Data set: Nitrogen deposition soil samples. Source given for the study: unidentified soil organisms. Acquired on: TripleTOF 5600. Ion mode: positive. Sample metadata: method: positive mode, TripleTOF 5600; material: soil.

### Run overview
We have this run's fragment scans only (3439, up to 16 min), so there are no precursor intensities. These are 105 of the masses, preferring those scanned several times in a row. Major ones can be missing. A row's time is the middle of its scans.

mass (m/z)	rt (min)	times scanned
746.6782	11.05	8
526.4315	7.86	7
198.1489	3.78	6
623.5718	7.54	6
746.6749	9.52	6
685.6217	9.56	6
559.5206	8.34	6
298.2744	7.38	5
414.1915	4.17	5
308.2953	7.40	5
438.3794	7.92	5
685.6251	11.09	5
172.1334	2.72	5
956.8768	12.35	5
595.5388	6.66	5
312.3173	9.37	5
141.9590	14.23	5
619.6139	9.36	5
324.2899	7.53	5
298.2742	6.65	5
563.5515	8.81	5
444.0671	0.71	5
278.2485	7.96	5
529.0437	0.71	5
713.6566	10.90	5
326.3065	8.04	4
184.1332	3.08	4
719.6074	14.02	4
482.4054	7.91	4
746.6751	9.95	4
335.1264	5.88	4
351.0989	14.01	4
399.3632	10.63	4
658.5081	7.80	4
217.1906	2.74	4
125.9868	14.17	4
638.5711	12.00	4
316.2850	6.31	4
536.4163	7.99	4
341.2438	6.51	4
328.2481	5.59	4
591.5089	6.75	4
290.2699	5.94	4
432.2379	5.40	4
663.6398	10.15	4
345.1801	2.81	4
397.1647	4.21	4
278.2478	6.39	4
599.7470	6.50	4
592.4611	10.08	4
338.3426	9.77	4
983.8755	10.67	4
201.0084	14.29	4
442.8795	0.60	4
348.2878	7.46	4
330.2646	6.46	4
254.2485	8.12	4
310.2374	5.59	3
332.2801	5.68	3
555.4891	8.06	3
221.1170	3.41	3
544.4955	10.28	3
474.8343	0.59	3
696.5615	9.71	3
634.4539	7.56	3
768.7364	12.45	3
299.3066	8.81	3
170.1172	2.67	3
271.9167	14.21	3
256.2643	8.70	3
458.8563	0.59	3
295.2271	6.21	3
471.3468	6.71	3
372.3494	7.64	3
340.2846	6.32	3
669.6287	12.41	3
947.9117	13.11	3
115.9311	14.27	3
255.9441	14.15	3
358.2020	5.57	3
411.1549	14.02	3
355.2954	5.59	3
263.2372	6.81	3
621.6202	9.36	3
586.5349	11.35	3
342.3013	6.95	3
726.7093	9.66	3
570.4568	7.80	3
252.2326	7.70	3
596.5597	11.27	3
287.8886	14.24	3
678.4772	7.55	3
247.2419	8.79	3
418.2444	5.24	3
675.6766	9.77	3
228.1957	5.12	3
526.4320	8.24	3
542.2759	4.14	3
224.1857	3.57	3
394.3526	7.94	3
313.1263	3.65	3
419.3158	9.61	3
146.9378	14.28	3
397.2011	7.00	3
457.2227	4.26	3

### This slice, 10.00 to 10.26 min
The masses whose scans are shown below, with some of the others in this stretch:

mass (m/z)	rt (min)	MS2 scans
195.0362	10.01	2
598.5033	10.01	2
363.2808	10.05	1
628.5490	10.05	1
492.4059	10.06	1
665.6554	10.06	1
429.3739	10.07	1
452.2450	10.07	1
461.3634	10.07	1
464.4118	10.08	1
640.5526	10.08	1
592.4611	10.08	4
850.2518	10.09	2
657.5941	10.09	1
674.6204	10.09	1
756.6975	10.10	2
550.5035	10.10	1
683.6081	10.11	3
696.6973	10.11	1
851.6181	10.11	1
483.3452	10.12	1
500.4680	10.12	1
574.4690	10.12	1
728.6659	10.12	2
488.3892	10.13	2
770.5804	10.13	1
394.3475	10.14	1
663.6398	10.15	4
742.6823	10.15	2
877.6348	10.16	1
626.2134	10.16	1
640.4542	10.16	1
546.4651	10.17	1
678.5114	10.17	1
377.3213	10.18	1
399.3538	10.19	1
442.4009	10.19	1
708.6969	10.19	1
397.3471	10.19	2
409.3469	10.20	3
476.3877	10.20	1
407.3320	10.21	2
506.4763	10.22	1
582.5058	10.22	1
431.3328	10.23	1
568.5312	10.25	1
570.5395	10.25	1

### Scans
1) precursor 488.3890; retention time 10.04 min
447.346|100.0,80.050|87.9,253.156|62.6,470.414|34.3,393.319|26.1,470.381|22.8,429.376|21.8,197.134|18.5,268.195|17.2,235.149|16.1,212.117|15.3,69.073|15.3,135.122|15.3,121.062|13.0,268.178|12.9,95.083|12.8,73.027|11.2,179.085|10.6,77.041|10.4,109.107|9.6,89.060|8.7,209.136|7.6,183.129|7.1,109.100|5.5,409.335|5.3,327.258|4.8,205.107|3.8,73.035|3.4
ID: Best ion formula, uncertain: C34H50NO+. This scan alone may not settle the call.

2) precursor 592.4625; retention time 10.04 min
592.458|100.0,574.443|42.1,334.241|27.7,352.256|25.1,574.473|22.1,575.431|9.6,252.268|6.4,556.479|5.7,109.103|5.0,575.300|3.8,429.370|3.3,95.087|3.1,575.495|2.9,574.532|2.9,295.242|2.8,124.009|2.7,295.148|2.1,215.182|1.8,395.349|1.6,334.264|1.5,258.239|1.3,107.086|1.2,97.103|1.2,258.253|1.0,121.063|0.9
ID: Best ion formula, uncertain: C35H62NO6+. This scan alone may not settle the call.
Fragment ions:
- 592.458 C35H62NO6+ (precursor)
- 575.431 C35H59O6+
- 574.443 C35H60NO5+
- 429.370 C29H49O2+
- 334.241 C20H32NO3+
- 295.242 C22H31+
- 252.268 C17H34N+
- 215.182 C16H23+
- 109.103 C8H13+
- 95.087 C7H11+

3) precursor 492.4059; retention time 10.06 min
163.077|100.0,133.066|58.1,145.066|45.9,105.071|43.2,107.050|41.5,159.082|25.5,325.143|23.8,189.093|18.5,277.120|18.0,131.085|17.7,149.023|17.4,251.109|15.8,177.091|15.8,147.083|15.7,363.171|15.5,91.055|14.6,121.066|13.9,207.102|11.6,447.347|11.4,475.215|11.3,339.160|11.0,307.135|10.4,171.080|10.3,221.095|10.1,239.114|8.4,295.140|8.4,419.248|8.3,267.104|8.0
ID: Precursor loses C2H7N to 447.347. Ranked ion formulas (unconfirmed): C30H54NO4+, score 0.77. The first would be C30H53NO4 as [M+H]+. If C30H54NO4+: assigned product ions: 447.347 C28H47O4+, 207.102 C12H15O3+, 189.093 C12H13O2+, 177.091 C11H13O2+, 171.080 C12H11O+, 163.077 C10H11O2+, 159.082 C11H11O+, 149.023 C8H5O3+, 145.066 C10H9O+, 133.066 C9H9O+, 131.085 C10H11+, 121.066 C8H9O+, 107.050 C7H7O+, 105.071 C8H9+, 91.055 C7H7+.

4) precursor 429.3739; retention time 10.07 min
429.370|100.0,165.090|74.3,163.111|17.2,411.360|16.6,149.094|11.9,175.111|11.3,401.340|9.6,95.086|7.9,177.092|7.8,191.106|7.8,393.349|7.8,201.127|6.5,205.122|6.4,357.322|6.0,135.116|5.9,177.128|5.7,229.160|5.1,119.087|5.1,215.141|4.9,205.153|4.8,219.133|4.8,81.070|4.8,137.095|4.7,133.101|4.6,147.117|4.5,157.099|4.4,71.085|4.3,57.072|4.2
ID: Composition C29H49O2+; not identified further.

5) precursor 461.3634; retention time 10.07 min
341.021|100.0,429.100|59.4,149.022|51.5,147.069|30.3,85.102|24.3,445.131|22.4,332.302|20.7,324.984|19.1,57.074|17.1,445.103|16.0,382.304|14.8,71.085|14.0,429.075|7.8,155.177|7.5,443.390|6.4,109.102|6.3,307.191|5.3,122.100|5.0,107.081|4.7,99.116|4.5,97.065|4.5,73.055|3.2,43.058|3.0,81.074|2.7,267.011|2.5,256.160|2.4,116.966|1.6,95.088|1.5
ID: Composition C29H49O4+; not identified further. This scan alone may not settle the call. Much of the strong signal is not assigned to this ion.

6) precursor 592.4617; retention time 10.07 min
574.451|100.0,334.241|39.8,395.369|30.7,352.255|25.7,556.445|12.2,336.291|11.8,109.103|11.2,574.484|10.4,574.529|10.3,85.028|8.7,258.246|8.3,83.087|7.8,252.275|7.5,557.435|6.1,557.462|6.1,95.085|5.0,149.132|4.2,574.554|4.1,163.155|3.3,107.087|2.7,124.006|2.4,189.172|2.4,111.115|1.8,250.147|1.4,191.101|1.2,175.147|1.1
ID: Best ion formula, uncertain: C32H66NO6S+.
Structure candidates for C32H65NO6S [M+H]+, most likely first:
- CC(C)CCCCCCCCCCCC(O)C(CS(=O)(=O)O)NC(=O)C(O)CCCCCCCCCCC(C)C (0.49)
- none of these (0.51)
Fragment ions:
- 574.451 C32H64NO5S+
- 556.445 C32H62NO4S+
- 352.255 C17H38NO4S+
- 334.241 C17H36NO3S+
- 258.246 C15H32NO2+
- 149.132 C11H17+
- 109.103 C8H13+
- 95.085 C7H11+
- 85.028 C4H5O2+

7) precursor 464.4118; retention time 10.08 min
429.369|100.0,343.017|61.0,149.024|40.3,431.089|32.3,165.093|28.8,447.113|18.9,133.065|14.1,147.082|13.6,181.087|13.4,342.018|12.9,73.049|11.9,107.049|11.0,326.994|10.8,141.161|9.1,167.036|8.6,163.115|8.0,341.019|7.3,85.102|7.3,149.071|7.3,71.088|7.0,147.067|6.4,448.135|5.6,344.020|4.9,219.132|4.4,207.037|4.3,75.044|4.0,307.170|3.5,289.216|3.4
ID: Best ion formula, uncertain: C29H54NO3+.

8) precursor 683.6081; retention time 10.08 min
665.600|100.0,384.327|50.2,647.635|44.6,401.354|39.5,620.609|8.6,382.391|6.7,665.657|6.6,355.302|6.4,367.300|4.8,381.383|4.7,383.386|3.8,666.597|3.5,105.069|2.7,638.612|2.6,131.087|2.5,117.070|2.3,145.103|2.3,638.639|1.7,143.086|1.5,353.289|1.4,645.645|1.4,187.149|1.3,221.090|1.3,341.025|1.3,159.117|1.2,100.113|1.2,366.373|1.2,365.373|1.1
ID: Precursor loses H2O to 665.600, HCl to 647.635.

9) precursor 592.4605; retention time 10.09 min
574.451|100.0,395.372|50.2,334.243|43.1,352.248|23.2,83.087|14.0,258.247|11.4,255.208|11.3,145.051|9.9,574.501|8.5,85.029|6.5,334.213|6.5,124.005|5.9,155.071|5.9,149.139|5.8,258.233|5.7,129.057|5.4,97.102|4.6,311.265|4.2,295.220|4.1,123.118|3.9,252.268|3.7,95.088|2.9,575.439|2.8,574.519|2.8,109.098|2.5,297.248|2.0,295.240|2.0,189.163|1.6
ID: Best ion formula, uncertain: C32H66NO6S+.
Structure candidates for C32H65NO6S [M+H]+, most likely first:
- CC(C)CCCCCCCCCCCC(O)C(CS(=O)(=O)O)NC(=O)C(O)CCCCCCCCCCC(C)C (0.49)
- none of these (0.51)
Fragment ions:
- 574.451 C32H64NO5S+
- 395.372 C26H51S+
- 334.243 C17H36NO3S+
- 155.071 C8H11O3+
- 145.051 C6H9O4+
- 97.102 C7H13+
- 85.029 C4H5O2+
- 83.087 C6H11+

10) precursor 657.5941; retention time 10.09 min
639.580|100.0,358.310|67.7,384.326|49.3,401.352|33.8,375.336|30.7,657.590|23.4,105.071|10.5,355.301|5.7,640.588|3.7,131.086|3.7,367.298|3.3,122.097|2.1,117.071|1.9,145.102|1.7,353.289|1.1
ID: Ion C42H77N2O3+, likely [M+H]+ of C42H76N2O3; structure open. Likely class: Fatty Acyls.
Fragment ions:
- 657.590 C42H77N2O3+ (precursor)
- 639.580 C42H75N2O2+
- 401.352 C26H45N2O+
- 384.326 C26H42NO+
- 375.336 C24H43N2O+
- 358.310 C24H40NO+
- 355.301 C25H39O+
- 105.071 C8H9+

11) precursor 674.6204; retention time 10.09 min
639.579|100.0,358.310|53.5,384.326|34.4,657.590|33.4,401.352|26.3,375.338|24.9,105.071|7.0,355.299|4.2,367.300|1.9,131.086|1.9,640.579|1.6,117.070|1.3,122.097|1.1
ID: Appears at about the same time as scan 10, and the two masses fit one molecule, C42H76N2O3, as [M+H]+ there and [M+NH4]+ here. That would make the ion C42H80N3O3+.
Fragment ions:
- 657.590 C42H77N2O3+
- 639.579 C42H75N2O2+
- 401.352 C26H45N2O+
- 384.326 C21H42N3O3+
- 375.338 C24H43N2O+
- 105.071 C8H9+

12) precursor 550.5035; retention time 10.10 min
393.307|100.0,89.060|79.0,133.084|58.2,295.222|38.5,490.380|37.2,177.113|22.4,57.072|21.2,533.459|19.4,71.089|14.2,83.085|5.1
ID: Best ion formula, uncertain: C31H68NO6+. This scan alone may not settle the call.

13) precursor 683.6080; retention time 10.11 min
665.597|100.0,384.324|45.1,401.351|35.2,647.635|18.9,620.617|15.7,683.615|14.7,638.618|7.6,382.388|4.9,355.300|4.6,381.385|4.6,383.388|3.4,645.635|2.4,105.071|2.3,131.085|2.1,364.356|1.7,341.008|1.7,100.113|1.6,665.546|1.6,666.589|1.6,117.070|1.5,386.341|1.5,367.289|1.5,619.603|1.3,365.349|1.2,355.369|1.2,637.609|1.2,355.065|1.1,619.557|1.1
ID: Precursor loses H2O to 665.597, HCl to 647.635. Ranked ion formulas (unconfirmed): C44H79N2O3+, score 0.39.

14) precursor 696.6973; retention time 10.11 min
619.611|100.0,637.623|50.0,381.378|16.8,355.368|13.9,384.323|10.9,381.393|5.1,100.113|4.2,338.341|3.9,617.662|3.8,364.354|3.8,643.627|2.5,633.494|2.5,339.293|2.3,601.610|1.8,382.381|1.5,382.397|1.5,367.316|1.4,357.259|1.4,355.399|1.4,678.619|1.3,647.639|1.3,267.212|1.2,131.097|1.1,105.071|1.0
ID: Reads as inorganic or metal-containing ion.

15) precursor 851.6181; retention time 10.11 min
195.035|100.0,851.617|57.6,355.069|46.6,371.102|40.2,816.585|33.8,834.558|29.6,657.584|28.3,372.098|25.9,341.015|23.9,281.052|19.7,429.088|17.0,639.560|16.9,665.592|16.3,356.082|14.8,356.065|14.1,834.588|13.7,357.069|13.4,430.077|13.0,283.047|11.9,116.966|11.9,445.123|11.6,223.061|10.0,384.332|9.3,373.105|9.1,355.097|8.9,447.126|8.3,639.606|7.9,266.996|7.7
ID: Precursor loses NH3 to 834.588, H2O + NH3 to 816.585.

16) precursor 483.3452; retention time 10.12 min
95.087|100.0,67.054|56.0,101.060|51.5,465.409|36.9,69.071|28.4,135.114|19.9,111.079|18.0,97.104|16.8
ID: Best ion formula, uncertain: C29H48NaO4+. This ion alone may not settle the call.
Fragment ions:
- 111.079 C5H12NaO+
- 101.060 C5H9O2+
- 95.087 C7H11+
- 69.071 C5H9+
- 67.054 C5H7+

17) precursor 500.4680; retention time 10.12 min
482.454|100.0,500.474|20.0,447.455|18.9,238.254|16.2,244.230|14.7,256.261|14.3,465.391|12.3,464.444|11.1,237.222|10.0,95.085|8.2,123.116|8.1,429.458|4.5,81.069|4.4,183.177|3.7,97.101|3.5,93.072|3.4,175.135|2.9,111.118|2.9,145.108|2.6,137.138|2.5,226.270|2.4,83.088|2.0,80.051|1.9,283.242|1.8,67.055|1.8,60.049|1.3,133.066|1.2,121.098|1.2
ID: Tentatively the lipid Cer 30:0;O3 (C30H61NO4, [M+H]+).
Fragment ions:
- 500.474 C30H62NO4+ (precursor)
- 482.454 C30H60NO3+
- 464.444 C30H58NO2+
- 244.230 C14H30NO2+
- 238.254 C16H32N+
- 237.222 C16H29O+
- 123.116 C9H15+
- 95.085 C7H11+
- 81.069 C6H9+

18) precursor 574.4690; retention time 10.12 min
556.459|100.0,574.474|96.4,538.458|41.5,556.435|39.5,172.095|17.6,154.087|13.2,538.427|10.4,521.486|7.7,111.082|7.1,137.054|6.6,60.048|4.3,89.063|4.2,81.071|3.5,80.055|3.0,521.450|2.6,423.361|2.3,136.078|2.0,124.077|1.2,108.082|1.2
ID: Ion C32H64NO7+, likely [M+H]+ of C32H63NO7; structure open. This scan alone may not settle the call.
Fragment ions:
- 574.474 C32H64NO7+ (precursor)
- 556.459 C32H62NO6+
- 154.087 C8H12NO2+
- 111.082 C7H11O+

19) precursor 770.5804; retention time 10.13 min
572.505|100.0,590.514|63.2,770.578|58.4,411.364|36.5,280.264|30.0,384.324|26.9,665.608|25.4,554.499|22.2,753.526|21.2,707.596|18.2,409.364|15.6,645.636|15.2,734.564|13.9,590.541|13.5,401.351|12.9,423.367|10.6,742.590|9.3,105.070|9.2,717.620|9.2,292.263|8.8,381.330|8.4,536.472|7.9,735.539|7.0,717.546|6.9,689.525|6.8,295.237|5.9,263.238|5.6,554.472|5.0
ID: Tentatively the lipid HexCer 37:3;O4 (C43H79NO10, [M+H]+).
Fragment ions:
- 770.578 C43H80NO10+ (precursor)
- 742.590 C42H80NO9+
- 735.539 C43H75O9+
- 734.564 C43H76NO8+
- 717.546 C40H77O10+
- 689.525 C38H73O10+
- 590.541 C34H72NO6+
- 590.514 C37H68NO4+
- 572.505 C37H66NO3+
- 536.472 C33H62NO4+
- 423.367 C30H47O+
- 411.364 C29H47O+
- 292.263 C19H34NO+
- 280.264 C18H34NO+
- 263.238 C18H31O+
- 105.070 C8H9+

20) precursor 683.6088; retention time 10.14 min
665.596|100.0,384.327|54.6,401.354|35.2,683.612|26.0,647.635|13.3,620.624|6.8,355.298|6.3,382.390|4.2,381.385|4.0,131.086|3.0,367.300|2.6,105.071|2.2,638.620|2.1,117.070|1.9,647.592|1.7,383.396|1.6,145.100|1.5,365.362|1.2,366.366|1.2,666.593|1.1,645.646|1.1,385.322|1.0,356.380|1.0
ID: Precursor loses H2O to 665.596, HCl to 647.635.

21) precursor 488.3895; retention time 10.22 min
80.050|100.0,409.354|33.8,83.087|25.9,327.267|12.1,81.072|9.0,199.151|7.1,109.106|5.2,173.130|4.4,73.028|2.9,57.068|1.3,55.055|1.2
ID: Best ion formula, uncertain: C34H50NO+.
Fragment ions:
- 327.267 C23H35O+
- 83.087 C6H11+
- 80.050 C5H6N+

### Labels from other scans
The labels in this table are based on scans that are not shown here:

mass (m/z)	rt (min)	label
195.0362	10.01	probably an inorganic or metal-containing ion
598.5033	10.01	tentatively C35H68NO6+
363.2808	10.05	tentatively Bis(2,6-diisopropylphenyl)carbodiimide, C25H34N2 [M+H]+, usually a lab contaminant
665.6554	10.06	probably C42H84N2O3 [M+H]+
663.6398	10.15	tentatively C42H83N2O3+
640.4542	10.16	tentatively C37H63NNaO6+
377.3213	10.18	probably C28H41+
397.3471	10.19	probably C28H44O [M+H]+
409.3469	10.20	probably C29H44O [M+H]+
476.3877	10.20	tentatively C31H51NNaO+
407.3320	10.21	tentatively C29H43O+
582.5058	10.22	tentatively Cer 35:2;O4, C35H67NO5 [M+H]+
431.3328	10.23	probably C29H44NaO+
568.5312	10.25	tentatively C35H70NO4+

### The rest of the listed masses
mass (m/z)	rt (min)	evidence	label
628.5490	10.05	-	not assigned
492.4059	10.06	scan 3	not assigned
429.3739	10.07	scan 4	probably C29H49O2+
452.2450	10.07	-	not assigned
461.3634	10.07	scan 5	probably C29H49O4+ (the spectrum may be mixed)
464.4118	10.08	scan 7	tentatively C29H54NO3+
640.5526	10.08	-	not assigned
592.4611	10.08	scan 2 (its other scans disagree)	tentatively C35H62NO6+
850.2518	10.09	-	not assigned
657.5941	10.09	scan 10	probably C42H76N2O3 [M+H]+
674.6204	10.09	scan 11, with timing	probably [M+NH4]+ of the molecule that gives 657.5941 (C42H76N2O3)
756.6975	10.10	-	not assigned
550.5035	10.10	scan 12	tentatively C31H68NO6+
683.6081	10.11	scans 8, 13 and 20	not assigned
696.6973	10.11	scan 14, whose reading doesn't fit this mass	not assigned
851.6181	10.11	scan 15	not assigned
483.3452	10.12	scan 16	tentatively C29H48NaO4+
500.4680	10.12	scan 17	tentatively Cer 30:0;O3, C30H61NO4 [M+H]+
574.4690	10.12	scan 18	probably C32H63NO7 [M+H]+
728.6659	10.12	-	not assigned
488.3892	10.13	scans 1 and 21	tentatively C34H50NO+
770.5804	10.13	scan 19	tentatively HexCer 37:3;O4, C43H79NO10 [M+H]+
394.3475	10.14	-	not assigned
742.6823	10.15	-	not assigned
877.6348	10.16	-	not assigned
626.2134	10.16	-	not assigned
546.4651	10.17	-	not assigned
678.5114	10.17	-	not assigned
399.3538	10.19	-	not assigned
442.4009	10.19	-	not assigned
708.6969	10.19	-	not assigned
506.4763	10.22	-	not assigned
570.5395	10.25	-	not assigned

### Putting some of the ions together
- At 10.09 min, 2 masses probably come from one molecule, C42H76N2O3: 657.5941 [M+H]+ and 674.6204 [M+NH4]+.